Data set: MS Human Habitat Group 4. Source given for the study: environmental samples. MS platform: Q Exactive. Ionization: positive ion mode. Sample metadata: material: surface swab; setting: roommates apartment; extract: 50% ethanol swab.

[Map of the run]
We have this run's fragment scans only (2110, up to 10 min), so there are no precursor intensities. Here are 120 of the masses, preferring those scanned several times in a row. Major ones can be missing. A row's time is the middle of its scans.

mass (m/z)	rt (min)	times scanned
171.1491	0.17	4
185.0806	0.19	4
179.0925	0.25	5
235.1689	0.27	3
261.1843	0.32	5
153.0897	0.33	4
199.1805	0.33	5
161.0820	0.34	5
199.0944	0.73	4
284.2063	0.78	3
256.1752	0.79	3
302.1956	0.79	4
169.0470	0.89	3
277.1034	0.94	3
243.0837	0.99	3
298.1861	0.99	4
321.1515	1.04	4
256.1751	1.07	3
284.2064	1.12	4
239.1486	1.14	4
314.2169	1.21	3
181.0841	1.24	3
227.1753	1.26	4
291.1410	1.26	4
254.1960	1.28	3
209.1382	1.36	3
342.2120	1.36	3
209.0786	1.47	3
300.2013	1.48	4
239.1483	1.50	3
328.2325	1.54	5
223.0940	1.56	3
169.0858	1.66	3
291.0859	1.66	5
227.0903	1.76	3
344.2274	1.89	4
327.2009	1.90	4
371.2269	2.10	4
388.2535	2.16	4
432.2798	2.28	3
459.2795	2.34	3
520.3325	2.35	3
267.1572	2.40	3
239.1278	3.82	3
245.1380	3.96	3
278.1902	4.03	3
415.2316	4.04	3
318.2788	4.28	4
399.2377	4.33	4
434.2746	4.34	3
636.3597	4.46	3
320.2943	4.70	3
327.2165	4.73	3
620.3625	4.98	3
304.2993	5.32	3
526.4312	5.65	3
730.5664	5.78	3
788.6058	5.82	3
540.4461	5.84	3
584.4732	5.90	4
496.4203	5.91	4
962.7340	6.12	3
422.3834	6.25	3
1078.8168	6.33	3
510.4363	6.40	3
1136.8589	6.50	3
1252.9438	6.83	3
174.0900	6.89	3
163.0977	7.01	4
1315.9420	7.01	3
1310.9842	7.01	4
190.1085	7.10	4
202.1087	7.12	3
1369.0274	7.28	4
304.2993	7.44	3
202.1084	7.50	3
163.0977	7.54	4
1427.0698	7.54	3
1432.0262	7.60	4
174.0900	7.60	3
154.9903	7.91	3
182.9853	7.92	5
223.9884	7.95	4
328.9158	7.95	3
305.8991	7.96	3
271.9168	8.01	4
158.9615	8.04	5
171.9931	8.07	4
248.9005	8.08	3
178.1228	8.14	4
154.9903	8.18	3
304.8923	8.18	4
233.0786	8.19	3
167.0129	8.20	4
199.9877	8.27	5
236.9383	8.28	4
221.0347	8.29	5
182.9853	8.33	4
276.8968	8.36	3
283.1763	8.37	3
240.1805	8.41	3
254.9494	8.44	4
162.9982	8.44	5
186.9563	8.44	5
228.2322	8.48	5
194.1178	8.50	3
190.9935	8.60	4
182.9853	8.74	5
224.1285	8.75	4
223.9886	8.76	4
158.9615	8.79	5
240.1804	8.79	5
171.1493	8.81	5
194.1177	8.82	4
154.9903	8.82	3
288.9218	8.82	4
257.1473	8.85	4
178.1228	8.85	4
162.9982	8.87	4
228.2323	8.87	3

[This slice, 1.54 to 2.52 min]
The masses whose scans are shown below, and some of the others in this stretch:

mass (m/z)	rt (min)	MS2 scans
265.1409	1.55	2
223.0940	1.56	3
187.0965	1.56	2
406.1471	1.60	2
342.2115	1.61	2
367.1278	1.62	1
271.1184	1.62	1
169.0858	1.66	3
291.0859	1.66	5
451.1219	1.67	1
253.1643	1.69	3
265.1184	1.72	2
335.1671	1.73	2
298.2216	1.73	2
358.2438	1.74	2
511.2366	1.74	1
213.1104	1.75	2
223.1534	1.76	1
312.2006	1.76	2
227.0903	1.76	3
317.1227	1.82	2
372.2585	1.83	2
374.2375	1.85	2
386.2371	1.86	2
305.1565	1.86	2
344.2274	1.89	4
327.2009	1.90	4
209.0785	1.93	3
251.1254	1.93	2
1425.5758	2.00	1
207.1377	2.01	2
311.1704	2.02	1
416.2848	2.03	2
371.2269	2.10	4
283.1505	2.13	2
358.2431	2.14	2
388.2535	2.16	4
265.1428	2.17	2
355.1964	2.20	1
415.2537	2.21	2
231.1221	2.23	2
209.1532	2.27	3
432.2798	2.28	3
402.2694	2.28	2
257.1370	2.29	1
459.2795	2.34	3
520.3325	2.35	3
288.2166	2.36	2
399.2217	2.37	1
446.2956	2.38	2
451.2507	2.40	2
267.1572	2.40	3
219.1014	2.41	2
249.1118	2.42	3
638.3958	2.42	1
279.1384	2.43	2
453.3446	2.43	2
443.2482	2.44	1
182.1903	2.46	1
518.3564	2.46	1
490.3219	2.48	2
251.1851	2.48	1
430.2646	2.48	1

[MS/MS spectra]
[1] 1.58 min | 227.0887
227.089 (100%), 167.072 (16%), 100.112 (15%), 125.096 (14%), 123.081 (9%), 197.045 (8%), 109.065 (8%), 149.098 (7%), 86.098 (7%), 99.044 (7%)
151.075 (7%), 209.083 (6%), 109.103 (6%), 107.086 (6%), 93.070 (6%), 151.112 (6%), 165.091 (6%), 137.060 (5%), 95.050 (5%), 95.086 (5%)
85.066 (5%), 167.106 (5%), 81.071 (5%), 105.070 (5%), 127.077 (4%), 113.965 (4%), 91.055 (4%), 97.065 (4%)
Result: Fragments with one fitting formula: 125.096 C8H13O+, 99.044 C5H7O2+, 97.065 C6H9O+, 95.086 C7H11+, 91.055 C7H7+. Often a marker: 91.055 (benzyl or tropylium); isomers are possible.

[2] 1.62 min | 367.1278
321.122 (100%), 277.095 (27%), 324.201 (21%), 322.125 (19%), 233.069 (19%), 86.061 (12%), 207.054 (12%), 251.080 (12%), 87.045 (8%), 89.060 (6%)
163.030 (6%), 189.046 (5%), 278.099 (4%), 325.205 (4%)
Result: Fragments with one fitting formula: 89.060 C4H9O2+, 87.045 C4H7O2+, 86.061 C4H8NO+.

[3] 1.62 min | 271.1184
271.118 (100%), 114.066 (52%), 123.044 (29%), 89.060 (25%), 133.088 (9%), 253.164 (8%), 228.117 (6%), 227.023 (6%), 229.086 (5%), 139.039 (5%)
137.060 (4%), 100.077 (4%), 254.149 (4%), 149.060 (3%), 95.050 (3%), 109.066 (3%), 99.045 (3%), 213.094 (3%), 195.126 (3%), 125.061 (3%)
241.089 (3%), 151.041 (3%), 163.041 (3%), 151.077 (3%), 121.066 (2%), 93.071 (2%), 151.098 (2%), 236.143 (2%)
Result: Fragments with one fitting formula: 139.039 C7H7O3+, 123.044 C7H7O2+, 114.066 C4H8N3O+, 89.060 C4H9O2+. Often a marker: 89.060 (polyethylene glycol unit); isomers are possible.

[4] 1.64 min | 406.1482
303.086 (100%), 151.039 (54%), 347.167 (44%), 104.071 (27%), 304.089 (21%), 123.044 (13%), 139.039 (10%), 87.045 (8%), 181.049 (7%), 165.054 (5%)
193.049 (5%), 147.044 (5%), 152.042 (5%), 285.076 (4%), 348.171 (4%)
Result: Ion C20H24NO8+, likely [M+H]+ of C20H23NO8; structure open.
Candidates for C20H23NO8 [M+H]+, with the chance of each:
  O=C(O)CCCNCc1c(O)cc(O)c2c1OC(c1ccc(O)c(O)c1)C(O)C2 (in silico), p=14%
  not listed, p=86%

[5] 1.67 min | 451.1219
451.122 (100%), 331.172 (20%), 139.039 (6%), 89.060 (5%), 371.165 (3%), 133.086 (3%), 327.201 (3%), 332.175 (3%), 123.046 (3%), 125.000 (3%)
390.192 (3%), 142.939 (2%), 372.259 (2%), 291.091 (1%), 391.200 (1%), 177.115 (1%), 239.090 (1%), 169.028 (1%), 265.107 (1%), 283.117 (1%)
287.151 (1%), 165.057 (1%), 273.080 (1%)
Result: Precursor loses SO3 to 371.165. Fragments with one fitting formula: 139.039 C7H7O3+, 89.060 C4H9O2+. Often a marker: 89.060 (polyethylene glycol unit); isomers are possible.

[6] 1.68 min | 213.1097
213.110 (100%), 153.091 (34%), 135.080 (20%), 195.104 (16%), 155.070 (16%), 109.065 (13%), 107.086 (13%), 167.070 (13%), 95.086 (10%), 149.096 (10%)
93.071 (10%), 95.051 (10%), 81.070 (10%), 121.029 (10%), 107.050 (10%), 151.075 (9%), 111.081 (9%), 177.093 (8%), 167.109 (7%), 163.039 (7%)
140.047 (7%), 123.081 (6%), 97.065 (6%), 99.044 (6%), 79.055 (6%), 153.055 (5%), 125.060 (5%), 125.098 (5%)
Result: Tentative composition C9H18NaO4+. This spectrum alone may not be enough to confirm it.

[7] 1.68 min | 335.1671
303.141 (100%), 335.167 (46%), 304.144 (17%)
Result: Precursor loses CH4O to 303.141. Ion C13H28NaO8+, likely [M+Na]+ of C13H28O8; structure open. This ion alone may not settle the call.

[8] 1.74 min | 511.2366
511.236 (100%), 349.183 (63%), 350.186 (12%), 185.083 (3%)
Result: Ranked ion formulas (unconfirmed): C27H35N4O4S+, score 0.12.

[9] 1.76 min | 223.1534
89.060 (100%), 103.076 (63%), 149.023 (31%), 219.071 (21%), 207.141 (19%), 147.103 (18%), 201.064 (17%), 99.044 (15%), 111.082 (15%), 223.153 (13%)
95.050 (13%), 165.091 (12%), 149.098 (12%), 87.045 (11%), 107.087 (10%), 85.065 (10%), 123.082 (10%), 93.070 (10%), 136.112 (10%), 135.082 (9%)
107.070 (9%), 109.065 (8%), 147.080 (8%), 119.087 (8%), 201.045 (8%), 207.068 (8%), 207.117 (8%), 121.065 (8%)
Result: Ion C10H23O5+, likely [M+H]+ of C10H22O5; structure open. This scan alone may not settle the call.

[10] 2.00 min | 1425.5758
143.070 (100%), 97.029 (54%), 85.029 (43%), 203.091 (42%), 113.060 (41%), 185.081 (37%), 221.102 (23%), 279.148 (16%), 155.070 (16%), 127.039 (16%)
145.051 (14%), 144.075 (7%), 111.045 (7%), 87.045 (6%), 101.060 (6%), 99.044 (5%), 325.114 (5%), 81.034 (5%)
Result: Fragments with one fitting formula: 127.039 C6H7O3+, 113.060 C6H9O2+, 101.060 C5H9O2+, 97.029 C5H5O2+, 85.029 C4H5O2+.

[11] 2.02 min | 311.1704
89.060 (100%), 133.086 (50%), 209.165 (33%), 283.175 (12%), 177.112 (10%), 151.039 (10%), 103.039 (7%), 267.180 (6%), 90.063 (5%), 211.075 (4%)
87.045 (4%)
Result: Tentatively O=COCCOCCOCCOCCOCCOCCO (C13H26O8, [M+H]+). This scan alone may not settle the call.
Candidates for C13H26O8 [M+H]+, with the chance of each:
  O=COCCOCCOCCOCCOCCOCCO, p=61%
  not listed, p=39%

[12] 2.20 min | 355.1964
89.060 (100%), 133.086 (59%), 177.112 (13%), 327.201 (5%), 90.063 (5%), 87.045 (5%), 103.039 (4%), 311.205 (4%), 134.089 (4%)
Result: Tentative composition C15H31O9+. This ion alone may not settle the call.

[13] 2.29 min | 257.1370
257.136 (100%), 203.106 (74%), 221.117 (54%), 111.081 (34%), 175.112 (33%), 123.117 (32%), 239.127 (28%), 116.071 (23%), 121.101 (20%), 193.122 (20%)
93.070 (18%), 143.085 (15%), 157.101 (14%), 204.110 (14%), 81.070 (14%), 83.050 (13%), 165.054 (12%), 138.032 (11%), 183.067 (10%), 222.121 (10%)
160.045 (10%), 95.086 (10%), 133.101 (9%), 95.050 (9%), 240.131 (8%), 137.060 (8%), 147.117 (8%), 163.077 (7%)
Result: Precursor loses H2O to 239.127, 2 H2O to 221.117, 3 H2O to 203.106, C6H10O4 to 111.081. Fragments with one fitting formula: 143.085 C11H11+, 123.117 C9H15+, 121.101 C9H13+, 111.081 C7H11O+, 93.070 C7H9+.

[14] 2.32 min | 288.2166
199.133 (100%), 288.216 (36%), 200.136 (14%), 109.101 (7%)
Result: Ion formula C15H30NO4+; adduct and structure open.

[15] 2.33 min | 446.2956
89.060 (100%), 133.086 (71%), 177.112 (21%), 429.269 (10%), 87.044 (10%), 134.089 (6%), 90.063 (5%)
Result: Ion C19H44NO10+, likely [M+NH4]+ of C19H40O10; structure open.
Candidates for C19H40O10 [M+NH4]+, with the chance of each:
  CC(O)COCCOCCOCCOCCOCCOCCOCCOCCO, p=27%
  CC(CO)OCCOCCOCCOCCOCCOCCOCCOCCO (in silico), p=9%
  nonaethylene glycol monomethyl ether, COCCOCCOCCOCCOCCOCCOCCOCCOCCO, p=7%
  OCCCOCCOCCOCCOCCOCCOCCOCCOCCO (in silico), p=4%
  not listed, p=53%

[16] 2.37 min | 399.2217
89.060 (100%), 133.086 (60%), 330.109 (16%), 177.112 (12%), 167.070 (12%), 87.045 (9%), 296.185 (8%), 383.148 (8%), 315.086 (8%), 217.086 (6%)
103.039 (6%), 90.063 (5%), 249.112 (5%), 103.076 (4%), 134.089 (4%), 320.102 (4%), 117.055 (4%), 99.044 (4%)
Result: Ion C17H35O10+, likely [M+H]+ of C17H34O10; structure open.
Candidates for C17H34O10 [M+H]+, with the chance of each:
  O=COCCOCCOCCOCCOCCOCCOCCOCCO (in silico), p=18%
  O=C(O)CCOCCOCCOCCOCCOCCOCCOCCO, p=9%
  not listed, p=73%

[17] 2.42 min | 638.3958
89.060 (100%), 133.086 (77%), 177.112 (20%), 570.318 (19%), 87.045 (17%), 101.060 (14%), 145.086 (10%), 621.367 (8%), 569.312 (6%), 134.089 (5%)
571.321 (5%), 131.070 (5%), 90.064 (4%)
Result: Ion C27H60NO15+, likely [M+NH4]+ of C27H56O15; structure open. Class: Glycerolipids.
Candidates for C27H56O15 [M+NH4]+, with the chance of each:
  OCCOCCOCCOCCOCCOCCOCCOCCOCCOCCOCCOCOCCOCCO, p=11%
  OCCOCCOCCOCCOCCOCCOCC(O)COCCOCCOCCOCCOCCOCCO (in silico), p=10%
  not listed, p=79%

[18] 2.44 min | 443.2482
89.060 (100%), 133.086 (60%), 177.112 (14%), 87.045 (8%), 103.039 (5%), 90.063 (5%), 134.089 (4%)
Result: Ion C19H39O11+, likely [M+H]+ of C19H38O11; structure open.
Candidates for C19H38O11 [M+H]+, with the chance of each:
  O=C(O)CCOCCOCCOCCOCCOCCOCCOCCOCCO, p=17%
  O=COCCOCCOCCOCCOCCOCCOCCOCCOCCO (in silico), p=14%
  COC(=O)COCCOCCOCCOCCOCCOCCOCCOCCO, p=3%
  not listed, p=66%

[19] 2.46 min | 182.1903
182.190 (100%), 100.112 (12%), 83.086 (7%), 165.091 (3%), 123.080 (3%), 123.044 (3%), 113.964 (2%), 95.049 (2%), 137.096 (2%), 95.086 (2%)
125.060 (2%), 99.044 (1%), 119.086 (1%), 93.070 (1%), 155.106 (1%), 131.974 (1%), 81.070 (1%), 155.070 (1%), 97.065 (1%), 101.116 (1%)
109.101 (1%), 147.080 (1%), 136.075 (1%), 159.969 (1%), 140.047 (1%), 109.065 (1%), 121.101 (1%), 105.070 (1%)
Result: Ion formula C12H24N+; adduct and structure open.

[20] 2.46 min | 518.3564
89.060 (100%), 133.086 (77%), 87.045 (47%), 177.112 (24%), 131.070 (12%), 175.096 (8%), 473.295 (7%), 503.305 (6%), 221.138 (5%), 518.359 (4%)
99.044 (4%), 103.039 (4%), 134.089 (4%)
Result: Fragments with one fitting formula: 131.070 C6H11O3+, 89.060 C4H9O2+, 87.045 C4H7O2+. Often a marker: 89.060 (polyethylene glycol unit); isomers are possible. Ranked ion formulas (unconfirmed): C25H54NNaO6P+, score 0.11.

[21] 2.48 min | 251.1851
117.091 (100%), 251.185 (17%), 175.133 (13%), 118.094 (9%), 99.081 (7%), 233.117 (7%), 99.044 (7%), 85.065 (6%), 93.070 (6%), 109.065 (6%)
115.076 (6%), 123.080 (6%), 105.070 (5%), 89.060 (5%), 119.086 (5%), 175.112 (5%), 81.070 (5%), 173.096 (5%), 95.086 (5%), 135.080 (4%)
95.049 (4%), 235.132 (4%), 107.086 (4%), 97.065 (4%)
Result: Fragment formulas: 175.133 C9H19O3+, 117.091 C6H13O2+, 99.081 C6H11O+, 99.044 C5H7O2+. Ion C12H27O5+, likely [M+H]+ of C12H26O5; structure open.

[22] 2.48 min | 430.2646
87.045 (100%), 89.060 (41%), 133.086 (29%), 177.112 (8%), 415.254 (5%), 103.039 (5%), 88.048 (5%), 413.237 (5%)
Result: Ion C18H40NO10+, likely [M+NH4]+ of C18H36O10; structure open.
Candidates for C18H36O10 [M+NH4]+, with the chance of each:
  CC(=O)OCCOCCOCCOCCOCCOCCOCCOCCO (in silico), p=19%
  OCCOCCOCCOC=COCCOCCOCCOCCOCCO, p=4%
  not listed, p=77%

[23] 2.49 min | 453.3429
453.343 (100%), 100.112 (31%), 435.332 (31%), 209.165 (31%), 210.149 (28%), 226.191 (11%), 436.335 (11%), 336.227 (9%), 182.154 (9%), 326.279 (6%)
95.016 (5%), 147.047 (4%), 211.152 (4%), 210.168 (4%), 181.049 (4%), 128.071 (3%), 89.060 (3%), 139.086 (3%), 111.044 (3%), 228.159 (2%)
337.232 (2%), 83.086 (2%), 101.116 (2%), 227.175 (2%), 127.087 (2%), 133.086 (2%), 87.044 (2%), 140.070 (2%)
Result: Ion formula C24H45N4O4+; adduct and structure open.

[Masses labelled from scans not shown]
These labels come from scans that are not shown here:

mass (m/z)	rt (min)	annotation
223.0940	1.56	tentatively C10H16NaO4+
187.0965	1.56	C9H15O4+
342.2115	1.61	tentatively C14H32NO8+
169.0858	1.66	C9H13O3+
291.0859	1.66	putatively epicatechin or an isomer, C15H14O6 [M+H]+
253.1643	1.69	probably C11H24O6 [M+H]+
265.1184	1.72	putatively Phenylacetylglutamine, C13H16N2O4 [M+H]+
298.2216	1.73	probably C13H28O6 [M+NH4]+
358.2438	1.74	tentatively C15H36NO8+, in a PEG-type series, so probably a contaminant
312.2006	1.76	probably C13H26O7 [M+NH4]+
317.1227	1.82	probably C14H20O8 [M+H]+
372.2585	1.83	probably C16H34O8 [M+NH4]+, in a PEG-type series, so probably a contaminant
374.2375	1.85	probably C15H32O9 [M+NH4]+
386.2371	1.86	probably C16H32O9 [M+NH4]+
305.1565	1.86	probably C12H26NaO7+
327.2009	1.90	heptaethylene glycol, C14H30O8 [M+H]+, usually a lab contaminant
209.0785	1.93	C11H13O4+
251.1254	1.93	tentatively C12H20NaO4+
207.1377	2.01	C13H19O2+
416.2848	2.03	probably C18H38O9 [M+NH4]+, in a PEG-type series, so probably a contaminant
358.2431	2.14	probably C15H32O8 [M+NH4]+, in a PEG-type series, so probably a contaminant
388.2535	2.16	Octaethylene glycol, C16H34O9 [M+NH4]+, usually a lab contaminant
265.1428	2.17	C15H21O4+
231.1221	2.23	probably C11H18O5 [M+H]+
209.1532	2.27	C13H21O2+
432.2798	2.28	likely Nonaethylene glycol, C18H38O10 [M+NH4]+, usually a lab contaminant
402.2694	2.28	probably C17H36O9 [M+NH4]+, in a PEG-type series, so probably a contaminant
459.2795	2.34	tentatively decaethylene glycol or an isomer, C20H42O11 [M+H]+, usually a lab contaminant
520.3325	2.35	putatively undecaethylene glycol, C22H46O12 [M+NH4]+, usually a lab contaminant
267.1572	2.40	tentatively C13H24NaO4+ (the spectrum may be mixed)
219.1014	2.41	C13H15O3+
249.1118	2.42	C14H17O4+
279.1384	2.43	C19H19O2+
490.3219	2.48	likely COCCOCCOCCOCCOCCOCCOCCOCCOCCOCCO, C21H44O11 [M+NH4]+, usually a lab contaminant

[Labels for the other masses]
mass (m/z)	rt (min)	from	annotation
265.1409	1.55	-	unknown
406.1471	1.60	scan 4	probably C20H23NO8 [M+H]+
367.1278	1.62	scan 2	unknown
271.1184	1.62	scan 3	unknown
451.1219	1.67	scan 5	unknown
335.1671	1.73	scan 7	probably C13H28O8 [M+Na]+
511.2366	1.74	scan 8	unknown
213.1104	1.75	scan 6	tentatively C9H18NaO4+
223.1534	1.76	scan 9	probably C10H22O5 [M+H]+
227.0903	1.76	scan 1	unknown
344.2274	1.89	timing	probably [M+NH4]+ of the molecule that gives 327.2009 (heptaethylene glycol), usually a lab contaminant
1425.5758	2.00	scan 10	unknown
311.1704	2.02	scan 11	tentatively O=COCCOCCOCCOCCOCCOCCO, C13H26O8 [M+H]+, usually a lab contaminant
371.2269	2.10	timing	probably [M+H]+ of the molecule that gives 388.2535 (Octaethylene glycol), usually a lab contaminant
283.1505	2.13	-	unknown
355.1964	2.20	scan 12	tentatively C15H31O9+, in a PEG-type series, so probably a contaminant
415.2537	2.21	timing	probably [M+H]+ of the molecule that gives 432.2798 (likely Nonaethylene glycol), usually a lab contaminant
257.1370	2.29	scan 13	unknown
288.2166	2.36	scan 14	C15H30NO4+
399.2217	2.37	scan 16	probably C17H34O10 [M+H]+, in a PEG-type series, so probably a contaminant
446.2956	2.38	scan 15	probably C19H40O10 [M+NH4]+, in a PEG-type series, so probably a contaminant
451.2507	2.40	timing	probably [M+Na]+ of the molecule that gives 446.2956 (C19H40O10), in a PEG-type series, so probably a contaminant
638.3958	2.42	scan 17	probably C27H56O15 [M+NH4]+
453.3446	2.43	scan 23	C24H45N4O4+
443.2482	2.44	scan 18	probably C19H38O11 [M+H]+, in a PEG-type series, so probably a contaminant
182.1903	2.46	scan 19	C12H24N+
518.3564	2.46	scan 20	unknown
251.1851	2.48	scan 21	probably C12H26O5 [M+H]+
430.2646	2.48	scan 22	probably C18H36O10 [M+NH4]+

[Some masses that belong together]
- At 1.90 min, 2 masses probably come from one molecule, heptaethylene glycol (C14H30O8), usually a lab contaminant: 327.2009 [M+H]+ and 344.2274 [M+NH4]+.
- At 2.16 min, 2 masses probably come from one molecule, Octaethylene glycol (C16H34O9), usually a lab contaminant: 388.2535 [M+NH4]+ and 371.2269 [M+H]+.
- At 2.28 min, 2 masses probably come from one molecule, likely Nonaethylene glycol (C18H38O10), usually a lab contaminant: 432.2798 [M+NH4]+ and 415.2537 [M+H]+.
- At 2.38 min, 2 masses probably come from one molecule, C19H40O10, in a PEG-type series, so probably a contaminant: 446.2956 [M+NH4]+ and 451.2507 [M+Na]+.